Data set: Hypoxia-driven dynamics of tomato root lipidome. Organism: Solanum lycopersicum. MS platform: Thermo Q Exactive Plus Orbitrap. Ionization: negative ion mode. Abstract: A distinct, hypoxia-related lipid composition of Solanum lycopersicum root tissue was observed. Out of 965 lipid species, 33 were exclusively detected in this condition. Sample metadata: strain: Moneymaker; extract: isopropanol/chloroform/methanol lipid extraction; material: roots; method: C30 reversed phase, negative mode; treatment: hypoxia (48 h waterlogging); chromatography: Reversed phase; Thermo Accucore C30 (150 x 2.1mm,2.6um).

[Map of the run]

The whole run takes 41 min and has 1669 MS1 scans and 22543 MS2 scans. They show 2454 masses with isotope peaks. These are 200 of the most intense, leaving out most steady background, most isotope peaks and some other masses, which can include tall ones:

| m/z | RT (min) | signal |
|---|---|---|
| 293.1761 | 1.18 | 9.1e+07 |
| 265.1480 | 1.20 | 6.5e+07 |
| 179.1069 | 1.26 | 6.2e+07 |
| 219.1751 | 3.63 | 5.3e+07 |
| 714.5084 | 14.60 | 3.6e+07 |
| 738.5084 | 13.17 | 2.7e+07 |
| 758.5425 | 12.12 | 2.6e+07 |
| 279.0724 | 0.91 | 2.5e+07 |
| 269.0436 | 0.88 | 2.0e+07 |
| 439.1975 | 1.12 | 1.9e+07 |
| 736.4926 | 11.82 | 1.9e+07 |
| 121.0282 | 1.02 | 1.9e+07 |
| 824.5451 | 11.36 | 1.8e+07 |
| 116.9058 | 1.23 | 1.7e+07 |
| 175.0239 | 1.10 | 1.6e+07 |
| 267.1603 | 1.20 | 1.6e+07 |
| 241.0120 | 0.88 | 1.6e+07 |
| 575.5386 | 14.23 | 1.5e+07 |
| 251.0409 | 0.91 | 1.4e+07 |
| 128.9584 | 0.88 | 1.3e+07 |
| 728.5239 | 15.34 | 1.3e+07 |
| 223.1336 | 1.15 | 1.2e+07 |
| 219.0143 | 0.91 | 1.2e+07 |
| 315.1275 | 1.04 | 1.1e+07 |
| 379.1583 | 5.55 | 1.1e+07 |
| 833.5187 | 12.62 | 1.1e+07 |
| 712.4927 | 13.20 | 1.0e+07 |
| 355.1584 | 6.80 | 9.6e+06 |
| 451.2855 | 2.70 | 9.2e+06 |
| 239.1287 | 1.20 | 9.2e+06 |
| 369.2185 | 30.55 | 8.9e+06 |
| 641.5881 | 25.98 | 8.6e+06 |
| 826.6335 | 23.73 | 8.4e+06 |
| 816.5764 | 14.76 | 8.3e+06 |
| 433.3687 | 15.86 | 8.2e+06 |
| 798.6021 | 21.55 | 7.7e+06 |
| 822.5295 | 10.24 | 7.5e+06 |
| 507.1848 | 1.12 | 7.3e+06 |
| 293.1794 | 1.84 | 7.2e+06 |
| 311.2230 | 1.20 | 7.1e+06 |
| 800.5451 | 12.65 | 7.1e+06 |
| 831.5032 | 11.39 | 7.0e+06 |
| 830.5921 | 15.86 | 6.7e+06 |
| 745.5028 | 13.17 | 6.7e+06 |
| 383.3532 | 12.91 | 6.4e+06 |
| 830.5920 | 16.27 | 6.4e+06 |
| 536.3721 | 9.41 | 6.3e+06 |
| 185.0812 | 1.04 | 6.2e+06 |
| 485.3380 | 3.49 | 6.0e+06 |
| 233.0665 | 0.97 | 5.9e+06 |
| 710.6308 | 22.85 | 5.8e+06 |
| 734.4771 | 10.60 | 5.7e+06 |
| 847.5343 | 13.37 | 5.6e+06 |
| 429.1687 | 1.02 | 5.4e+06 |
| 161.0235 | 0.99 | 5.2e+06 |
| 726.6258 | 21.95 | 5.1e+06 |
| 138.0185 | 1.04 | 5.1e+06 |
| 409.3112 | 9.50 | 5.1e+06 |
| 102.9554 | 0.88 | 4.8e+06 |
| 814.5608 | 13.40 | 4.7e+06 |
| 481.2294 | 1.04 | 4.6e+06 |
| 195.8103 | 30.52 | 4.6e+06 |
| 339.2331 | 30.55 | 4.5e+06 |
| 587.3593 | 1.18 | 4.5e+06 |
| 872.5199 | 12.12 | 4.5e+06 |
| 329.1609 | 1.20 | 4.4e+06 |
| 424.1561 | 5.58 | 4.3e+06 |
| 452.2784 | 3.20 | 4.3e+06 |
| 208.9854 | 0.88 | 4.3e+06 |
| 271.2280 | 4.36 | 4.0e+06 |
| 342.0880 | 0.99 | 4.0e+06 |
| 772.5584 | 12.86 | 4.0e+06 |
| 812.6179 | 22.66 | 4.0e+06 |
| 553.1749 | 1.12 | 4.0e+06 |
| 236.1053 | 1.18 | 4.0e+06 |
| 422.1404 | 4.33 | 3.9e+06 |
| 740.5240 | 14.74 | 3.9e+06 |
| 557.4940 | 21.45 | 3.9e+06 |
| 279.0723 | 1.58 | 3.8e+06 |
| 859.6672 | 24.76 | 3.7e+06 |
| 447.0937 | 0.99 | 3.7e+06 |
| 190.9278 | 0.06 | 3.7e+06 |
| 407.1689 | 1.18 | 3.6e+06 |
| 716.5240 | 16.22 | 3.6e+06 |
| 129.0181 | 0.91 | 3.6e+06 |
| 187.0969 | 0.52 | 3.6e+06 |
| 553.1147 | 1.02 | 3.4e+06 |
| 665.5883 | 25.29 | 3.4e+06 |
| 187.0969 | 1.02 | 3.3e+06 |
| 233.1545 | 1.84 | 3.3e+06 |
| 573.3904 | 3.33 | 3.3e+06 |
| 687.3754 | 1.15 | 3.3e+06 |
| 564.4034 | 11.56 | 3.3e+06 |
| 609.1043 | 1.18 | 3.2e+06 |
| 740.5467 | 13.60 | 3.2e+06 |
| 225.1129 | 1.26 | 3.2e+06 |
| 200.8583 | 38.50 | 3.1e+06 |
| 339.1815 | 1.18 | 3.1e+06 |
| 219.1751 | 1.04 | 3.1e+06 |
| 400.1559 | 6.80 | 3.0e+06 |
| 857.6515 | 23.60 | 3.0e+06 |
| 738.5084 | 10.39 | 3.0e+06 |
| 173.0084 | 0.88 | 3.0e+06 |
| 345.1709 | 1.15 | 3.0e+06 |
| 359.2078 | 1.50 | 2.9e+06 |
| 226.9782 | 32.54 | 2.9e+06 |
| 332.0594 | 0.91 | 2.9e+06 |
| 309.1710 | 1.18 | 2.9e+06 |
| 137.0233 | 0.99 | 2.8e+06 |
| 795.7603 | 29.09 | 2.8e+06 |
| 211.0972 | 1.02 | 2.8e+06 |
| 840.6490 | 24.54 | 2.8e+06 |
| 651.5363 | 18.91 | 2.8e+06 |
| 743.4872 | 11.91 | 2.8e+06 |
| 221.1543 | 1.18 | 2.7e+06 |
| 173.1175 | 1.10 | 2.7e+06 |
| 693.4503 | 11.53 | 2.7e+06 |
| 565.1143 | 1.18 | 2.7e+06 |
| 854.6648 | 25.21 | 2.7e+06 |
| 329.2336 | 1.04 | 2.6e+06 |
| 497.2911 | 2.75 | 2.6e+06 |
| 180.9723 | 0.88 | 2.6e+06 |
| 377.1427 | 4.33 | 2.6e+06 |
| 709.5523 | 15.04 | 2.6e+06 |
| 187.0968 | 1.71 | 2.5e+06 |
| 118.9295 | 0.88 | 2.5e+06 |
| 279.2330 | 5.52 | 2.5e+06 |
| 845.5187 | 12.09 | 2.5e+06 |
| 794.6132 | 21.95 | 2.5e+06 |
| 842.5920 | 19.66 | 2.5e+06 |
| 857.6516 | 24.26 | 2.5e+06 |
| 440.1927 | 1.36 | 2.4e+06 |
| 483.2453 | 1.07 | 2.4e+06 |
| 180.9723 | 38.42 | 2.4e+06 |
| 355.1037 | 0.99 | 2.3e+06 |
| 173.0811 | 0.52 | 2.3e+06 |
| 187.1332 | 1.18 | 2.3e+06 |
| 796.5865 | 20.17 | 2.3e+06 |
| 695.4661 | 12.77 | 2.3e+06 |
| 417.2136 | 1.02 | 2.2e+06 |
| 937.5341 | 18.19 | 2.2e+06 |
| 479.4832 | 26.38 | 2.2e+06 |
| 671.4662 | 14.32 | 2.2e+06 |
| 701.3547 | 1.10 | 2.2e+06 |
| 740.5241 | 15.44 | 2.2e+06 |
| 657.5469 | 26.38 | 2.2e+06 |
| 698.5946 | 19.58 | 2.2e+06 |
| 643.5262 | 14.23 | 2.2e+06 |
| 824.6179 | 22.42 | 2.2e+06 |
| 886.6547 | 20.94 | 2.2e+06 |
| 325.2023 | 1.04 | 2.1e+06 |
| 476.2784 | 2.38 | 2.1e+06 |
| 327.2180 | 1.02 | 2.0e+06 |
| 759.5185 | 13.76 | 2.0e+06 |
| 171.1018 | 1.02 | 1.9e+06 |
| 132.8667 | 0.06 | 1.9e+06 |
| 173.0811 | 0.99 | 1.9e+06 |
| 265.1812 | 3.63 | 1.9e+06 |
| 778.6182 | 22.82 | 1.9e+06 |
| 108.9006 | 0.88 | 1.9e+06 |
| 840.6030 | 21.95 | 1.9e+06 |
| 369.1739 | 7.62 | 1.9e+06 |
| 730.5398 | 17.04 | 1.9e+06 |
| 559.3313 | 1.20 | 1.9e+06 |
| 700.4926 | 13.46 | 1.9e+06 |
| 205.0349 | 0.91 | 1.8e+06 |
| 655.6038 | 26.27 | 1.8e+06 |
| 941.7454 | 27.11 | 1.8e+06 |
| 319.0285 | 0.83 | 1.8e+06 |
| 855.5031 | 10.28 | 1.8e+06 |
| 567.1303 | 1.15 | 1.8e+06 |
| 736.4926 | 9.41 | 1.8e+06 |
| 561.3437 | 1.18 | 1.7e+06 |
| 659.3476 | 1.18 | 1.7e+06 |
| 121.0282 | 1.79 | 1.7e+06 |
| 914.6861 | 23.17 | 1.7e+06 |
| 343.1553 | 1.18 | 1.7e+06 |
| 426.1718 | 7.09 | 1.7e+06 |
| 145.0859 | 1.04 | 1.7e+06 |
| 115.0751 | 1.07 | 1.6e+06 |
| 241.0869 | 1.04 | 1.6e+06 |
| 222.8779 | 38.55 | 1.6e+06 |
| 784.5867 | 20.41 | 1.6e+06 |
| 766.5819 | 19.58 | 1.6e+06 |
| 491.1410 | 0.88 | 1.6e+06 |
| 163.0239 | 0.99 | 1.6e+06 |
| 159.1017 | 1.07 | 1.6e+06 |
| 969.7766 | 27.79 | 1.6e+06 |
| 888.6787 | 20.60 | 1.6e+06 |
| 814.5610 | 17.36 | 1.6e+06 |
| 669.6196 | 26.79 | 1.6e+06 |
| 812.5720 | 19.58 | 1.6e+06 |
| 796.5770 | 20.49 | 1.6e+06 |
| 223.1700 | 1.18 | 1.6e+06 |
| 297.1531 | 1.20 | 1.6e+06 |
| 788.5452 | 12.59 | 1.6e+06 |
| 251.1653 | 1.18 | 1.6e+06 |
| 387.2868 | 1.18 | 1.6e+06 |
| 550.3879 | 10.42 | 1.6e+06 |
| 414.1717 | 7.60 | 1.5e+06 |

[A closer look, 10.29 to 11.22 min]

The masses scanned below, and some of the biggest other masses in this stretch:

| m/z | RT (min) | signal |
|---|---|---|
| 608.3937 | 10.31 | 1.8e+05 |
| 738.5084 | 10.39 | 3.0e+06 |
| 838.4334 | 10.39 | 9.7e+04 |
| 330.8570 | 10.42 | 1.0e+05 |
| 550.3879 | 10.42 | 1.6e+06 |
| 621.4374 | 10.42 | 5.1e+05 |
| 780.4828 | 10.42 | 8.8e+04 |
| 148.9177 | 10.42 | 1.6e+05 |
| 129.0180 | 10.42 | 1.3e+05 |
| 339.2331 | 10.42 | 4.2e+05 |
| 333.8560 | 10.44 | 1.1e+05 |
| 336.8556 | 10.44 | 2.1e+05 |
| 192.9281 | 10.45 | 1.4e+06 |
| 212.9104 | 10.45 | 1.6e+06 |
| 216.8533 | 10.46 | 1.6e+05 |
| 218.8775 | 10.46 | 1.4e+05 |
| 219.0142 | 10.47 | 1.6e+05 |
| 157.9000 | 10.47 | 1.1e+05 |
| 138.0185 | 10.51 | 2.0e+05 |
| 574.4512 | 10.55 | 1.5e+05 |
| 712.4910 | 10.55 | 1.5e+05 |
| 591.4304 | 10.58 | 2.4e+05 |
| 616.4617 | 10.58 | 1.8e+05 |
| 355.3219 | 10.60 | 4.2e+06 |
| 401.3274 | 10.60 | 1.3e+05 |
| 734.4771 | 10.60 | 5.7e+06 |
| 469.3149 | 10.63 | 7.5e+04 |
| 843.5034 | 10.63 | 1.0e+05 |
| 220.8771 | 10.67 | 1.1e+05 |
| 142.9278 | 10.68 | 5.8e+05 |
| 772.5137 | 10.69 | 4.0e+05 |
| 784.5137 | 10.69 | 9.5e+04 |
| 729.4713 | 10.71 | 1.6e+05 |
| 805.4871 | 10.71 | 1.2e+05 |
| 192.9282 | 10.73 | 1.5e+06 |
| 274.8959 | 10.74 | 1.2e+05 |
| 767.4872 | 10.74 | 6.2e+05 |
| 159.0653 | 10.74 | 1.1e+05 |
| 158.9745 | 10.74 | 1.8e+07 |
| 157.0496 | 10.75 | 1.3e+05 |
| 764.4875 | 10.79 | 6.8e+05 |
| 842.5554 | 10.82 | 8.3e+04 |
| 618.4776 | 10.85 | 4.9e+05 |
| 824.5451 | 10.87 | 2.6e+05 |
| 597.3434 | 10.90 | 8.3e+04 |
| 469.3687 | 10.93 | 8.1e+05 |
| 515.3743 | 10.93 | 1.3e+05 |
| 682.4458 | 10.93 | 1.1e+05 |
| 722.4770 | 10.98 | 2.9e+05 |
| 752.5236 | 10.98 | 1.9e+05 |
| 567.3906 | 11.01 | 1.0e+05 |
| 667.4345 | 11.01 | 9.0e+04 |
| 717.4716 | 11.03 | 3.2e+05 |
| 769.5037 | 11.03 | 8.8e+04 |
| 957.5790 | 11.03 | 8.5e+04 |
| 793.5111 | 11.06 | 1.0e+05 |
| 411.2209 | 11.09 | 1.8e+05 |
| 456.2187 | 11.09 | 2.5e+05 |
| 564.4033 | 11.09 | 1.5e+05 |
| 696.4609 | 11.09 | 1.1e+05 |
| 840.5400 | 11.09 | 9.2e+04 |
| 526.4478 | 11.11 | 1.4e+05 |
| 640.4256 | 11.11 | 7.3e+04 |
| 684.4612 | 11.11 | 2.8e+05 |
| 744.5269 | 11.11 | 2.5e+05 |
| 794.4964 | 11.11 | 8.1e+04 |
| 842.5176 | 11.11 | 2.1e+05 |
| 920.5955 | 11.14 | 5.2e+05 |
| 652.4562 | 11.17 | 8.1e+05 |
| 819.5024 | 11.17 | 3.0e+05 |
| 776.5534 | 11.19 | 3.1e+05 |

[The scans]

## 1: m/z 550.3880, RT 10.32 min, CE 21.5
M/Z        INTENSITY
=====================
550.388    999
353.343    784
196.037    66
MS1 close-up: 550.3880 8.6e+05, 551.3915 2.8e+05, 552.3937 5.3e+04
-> Tentatively the lipid LPE 23:0 (C28H58NO7P, [M-H]-). Confidence 0.55.

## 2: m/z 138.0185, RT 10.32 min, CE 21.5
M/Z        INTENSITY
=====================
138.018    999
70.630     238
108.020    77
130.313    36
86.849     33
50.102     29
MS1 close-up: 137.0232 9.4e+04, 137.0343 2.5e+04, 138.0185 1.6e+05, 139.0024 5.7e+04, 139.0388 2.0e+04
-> Reads as inorganic or metal-containing ion. This scan alone may not settle the call. Confidence 0.78.

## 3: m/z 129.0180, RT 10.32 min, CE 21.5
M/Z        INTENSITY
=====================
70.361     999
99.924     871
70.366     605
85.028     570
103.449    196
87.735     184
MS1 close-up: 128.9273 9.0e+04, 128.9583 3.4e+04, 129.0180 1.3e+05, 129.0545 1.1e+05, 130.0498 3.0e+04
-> Reads as inorganic or metal-containing ion. This scan alone may not settle the call. Confidence 0.78. The spectrum may be mixed.

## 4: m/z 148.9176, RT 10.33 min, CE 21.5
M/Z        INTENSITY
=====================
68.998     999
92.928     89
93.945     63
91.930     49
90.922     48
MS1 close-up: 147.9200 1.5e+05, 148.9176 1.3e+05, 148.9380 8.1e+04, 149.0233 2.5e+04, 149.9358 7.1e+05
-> Reads as inorganic or metal-containing ion. This scan alone may not settle the call. Confidence 0.78.

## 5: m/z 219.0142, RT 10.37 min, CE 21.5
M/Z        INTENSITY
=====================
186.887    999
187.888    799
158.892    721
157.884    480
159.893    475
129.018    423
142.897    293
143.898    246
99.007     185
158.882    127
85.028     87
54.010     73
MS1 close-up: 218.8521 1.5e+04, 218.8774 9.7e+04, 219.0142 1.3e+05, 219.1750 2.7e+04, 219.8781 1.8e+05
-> Reads as inorganic or metal-containing ion. Confidence 0.80. The spectrum may be mixed.

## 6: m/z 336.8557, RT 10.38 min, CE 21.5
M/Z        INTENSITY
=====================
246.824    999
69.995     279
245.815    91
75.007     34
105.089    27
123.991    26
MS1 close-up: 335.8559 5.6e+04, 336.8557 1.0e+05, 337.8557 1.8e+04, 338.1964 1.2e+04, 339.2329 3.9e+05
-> Reads as inorganic or metal-containing ion. Confidence 0.80.

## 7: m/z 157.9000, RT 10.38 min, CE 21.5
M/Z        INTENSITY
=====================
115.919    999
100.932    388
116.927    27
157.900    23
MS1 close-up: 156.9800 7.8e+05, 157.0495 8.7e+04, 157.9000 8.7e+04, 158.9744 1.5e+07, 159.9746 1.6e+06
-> Reads as inorganic or metal-containing ion. Confidence 0.80.

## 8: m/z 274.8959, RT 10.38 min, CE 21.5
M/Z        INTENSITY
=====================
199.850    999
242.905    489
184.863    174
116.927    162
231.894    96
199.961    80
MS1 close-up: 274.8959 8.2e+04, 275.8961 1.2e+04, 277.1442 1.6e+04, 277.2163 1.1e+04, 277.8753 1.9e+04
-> Reads as inorganic or metal-containing ion. Confidence 0.80.

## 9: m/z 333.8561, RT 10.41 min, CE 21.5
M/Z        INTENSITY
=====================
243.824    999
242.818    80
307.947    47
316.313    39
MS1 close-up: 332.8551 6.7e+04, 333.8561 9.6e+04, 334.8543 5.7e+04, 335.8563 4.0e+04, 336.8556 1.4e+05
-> Reads as inorganic or metal-containing ion. Confidence 0.65.

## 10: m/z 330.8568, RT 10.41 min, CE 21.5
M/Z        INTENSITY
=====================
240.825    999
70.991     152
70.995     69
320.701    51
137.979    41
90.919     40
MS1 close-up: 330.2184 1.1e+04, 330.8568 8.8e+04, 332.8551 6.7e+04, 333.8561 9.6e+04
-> Reads as inorganic or metal-containing ion. This scan alone may not settle the call. Confidence 0.78.

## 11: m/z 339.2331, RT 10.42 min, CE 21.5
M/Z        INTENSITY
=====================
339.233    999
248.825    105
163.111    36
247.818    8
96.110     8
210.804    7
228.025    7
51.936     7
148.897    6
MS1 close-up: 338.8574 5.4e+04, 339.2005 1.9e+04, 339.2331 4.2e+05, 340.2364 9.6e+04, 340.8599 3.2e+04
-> Composition C23H31O2-; not identified further.

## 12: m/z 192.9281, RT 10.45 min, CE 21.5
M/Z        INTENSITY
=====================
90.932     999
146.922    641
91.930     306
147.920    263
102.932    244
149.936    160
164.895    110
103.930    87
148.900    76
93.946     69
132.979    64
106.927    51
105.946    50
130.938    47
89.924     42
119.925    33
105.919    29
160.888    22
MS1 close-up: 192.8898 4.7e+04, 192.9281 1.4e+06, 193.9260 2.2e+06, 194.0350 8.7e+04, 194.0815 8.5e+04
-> Reads as inorganic or metal-containing ion. Confidence 0.80.

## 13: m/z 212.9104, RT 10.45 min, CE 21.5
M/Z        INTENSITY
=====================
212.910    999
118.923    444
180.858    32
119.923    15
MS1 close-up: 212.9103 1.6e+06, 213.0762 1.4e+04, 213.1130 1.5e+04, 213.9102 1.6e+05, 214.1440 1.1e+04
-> Reads as inorganic or metal-containing ion. Confidence 0.80.

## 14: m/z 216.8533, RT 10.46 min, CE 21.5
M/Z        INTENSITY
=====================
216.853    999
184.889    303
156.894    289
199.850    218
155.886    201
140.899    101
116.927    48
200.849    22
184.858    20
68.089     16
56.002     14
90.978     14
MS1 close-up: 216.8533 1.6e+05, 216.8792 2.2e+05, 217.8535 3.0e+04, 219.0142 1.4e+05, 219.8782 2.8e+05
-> Reads as inorganic or metal-containing ion. Confidence 0.80. The spectrum may be mixed.

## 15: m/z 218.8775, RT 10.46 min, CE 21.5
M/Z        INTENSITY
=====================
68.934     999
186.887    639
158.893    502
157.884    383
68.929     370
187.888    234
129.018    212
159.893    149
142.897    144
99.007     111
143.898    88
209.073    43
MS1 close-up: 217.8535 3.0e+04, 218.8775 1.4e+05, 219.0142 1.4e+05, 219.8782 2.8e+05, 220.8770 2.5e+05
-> Reads as inorganic or metal-containing ion. Confidence 0.80. The spectrum may be mixed.

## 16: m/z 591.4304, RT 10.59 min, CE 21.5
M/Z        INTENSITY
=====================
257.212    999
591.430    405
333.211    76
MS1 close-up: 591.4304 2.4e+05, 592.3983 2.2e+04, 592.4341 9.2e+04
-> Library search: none. Tentative formulas, best first: C32H63O7S-, score 0.14.

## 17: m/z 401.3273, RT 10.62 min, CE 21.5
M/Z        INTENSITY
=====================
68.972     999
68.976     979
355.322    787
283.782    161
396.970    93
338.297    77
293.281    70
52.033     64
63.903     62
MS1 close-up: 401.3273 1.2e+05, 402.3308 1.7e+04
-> Composition C23H45O5-; not identified further. This scan alone may not settle the call. Some main peaks are unassigned, so the spectrum may be mixed.

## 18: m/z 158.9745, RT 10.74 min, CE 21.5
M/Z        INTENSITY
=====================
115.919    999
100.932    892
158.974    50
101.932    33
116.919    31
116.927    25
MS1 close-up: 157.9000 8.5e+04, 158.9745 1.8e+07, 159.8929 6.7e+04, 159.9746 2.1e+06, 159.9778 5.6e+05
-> Reads as inorganic or metal-containing ion. Confidence 0.80.

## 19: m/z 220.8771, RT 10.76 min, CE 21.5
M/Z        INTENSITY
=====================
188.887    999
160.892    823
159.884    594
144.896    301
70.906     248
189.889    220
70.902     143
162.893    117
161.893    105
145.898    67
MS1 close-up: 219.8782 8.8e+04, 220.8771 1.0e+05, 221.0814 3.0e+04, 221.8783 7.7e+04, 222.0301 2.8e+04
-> Reads as inorganic or metal-containing ion. Confidence 0.80.

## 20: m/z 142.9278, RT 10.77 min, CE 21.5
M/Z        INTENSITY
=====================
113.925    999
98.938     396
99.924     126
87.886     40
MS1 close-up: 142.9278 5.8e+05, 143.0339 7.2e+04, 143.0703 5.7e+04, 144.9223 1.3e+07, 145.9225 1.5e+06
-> Reads as inorganic or metal-containing ion. Confidence 0.80.

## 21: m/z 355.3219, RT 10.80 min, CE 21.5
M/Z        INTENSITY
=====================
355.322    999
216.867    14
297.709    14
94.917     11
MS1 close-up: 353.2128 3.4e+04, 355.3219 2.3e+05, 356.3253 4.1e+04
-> Comes out with scan 17, and the two masses fit one molecule, C22H44O3, as [M+HCOO]- there and [M-H]- here. So this ion is probably C22H43O3-.

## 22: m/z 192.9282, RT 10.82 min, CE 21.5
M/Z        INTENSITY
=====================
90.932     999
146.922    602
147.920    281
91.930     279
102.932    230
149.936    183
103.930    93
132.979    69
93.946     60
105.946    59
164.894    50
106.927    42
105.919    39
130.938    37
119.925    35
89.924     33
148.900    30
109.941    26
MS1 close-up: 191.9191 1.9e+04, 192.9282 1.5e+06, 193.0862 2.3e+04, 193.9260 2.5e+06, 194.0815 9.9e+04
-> Reads as inorganic or metal-containing ion. Confidence 0.80.

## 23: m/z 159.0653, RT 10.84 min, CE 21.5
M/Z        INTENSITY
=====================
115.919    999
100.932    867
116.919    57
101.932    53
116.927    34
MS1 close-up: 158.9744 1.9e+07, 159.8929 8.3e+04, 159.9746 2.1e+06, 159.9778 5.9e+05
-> Reads as inorganic or metal-containing ion. Confidence 0.80. The spectrum may be mixed.

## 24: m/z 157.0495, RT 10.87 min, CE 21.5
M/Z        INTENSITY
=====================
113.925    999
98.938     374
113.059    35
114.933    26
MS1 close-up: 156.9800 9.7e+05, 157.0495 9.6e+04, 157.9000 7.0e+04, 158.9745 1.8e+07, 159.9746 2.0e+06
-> Reads as inorganic or metal-containing ion. Confidence 0.80. The spectrum may be mixed.

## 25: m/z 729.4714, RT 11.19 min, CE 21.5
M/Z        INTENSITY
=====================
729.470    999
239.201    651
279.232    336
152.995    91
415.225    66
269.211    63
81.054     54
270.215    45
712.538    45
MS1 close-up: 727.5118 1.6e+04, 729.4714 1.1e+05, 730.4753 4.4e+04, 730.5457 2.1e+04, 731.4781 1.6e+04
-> The fragments point to phosphatidylglycerol (or its isomer BMP): PG 15:1_18:2, C39H71O10P, [M-H]-. Chain lengths come from the fragments; sn-positions and double-bond positions are open.

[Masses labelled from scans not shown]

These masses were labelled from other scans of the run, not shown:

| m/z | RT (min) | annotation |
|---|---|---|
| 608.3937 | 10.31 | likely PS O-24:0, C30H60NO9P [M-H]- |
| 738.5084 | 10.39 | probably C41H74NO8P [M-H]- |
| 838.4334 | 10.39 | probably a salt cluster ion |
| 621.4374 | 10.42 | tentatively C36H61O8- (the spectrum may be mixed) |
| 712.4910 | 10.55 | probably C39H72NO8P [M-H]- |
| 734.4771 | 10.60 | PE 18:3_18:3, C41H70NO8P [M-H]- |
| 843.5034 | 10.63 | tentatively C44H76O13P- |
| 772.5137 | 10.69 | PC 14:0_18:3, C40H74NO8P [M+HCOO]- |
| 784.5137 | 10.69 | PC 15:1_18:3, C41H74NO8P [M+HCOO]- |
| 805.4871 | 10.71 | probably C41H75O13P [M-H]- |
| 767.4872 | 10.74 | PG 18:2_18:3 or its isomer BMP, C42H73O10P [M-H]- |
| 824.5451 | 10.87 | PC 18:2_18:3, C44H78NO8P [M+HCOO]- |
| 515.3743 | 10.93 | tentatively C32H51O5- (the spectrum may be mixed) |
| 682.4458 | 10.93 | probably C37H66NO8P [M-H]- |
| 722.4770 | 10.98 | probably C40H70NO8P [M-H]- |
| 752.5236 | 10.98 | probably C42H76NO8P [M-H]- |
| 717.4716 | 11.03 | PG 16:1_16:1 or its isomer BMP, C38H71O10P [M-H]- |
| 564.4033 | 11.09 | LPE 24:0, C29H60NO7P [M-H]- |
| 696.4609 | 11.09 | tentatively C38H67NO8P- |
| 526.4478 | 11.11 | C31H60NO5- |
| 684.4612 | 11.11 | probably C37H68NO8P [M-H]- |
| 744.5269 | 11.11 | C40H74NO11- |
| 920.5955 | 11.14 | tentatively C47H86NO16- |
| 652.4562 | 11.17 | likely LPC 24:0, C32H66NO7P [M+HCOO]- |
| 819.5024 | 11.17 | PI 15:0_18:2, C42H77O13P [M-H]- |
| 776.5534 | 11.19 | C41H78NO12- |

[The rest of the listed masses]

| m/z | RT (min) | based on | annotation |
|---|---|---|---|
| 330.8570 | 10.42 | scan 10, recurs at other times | probably an inorganic or metal-containing ion (perhaps background, or a peak's tail) |
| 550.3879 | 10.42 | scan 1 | tentatively LPE 23:0, C28H58NO7P [M-H]- |
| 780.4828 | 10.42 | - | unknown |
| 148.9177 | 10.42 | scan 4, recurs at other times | probably an inorganic or metal-containing ion (perhaps background, or a peak's tail) |
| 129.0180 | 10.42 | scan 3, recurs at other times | probably an inorganic or metal-containing ion (perhaps background, or a peak's tail) |
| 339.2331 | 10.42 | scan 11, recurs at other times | probably C23H31O2- (perhaps background, or a peak's tail) |
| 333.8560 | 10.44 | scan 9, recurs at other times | probably an inorganic or metal-containing ion (perhaps background, or a peak's tail) |
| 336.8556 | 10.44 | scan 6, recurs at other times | probably an inorganic or metal-containing ion (perhaps background, or a peak's tail) |
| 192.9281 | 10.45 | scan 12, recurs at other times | probably an inorganic or metal-containing ion (perhaps background, or a peak's tail) |
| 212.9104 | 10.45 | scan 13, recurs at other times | probably an inorganic or metal-containing ion (perhaps background, or a peak's tail) |
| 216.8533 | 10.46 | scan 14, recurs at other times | probably an inorganic or metal-containing ion (perhaps background, or a peak's tail) |
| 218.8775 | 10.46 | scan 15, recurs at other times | probably an inorganic or metal-containing ion (perhaps background, or a peak's tail) |
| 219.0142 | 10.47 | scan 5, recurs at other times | probably an inorganic or metal-containing ion (perhaps background, or a peak's tail) |
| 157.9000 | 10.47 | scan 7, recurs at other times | probably an inorganic or metal-containing ion (perhaps background, or a peak's tail) |
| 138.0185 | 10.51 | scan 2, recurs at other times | probably an inorganic or metal-containing ion (perhaps background, or a peak's tail) |
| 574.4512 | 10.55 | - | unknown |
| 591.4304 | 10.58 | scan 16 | unknown |
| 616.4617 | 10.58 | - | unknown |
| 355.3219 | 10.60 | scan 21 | tentatively C22H43O3-, which with 401.3274 and 469.3149 fits [M-H]- of C22H44O3 |
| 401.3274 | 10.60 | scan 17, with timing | probably [M+HCOO]- of the molecule that gives 355.3219 (tentatively C22H44O3) |
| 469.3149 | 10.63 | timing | probably [M+CF3COO]- of the molecule that gives 355.3219 (tentatively C22H44O3) |
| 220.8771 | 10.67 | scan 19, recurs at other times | probably an inorganic or metal-containing ion (perhaps background, or a peak's tail) |
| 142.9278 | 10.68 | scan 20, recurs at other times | probably an inorganic or metal-containing ion (perhaps background, or a peak's tail) |
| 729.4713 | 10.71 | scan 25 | PG 15:1_18:2 or its isomer BMP, C39H71O10P [M-H]- |
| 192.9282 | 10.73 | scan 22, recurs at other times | probably an inorganic or metal-containing ion (perhaps background, or a peak's tail) |
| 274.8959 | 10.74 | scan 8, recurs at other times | probably an inorganic or metal-containing ion (perhaps background, or a peak's tail) |
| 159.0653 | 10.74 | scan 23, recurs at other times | probably an inorganic or metal-containing ion (perhaps background, or a peak's tail) |
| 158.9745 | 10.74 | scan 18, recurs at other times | probably an inorganic or metal-containing ion (perhaps background, or a peak's tail) |
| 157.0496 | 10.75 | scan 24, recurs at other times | probably an inorganic or metal-containing ion (perhaps background, or a peak's tail) |
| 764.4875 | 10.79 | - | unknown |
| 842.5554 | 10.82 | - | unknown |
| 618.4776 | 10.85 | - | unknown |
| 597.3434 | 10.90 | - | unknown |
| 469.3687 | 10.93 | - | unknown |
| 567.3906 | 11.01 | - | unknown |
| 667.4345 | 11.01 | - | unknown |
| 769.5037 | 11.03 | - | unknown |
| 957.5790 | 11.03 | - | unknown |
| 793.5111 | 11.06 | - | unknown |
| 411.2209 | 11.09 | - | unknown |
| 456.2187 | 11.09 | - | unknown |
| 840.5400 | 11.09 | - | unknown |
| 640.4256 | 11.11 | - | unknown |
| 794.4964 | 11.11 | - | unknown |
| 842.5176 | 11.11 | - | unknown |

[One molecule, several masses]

- At 10.60 min, 3 masses probably come from one molecule, C22H44O3: 355.3219 [M-H]-, 401.3274 [M+HCOO]- and 469.3149 [M+CF3COO]-.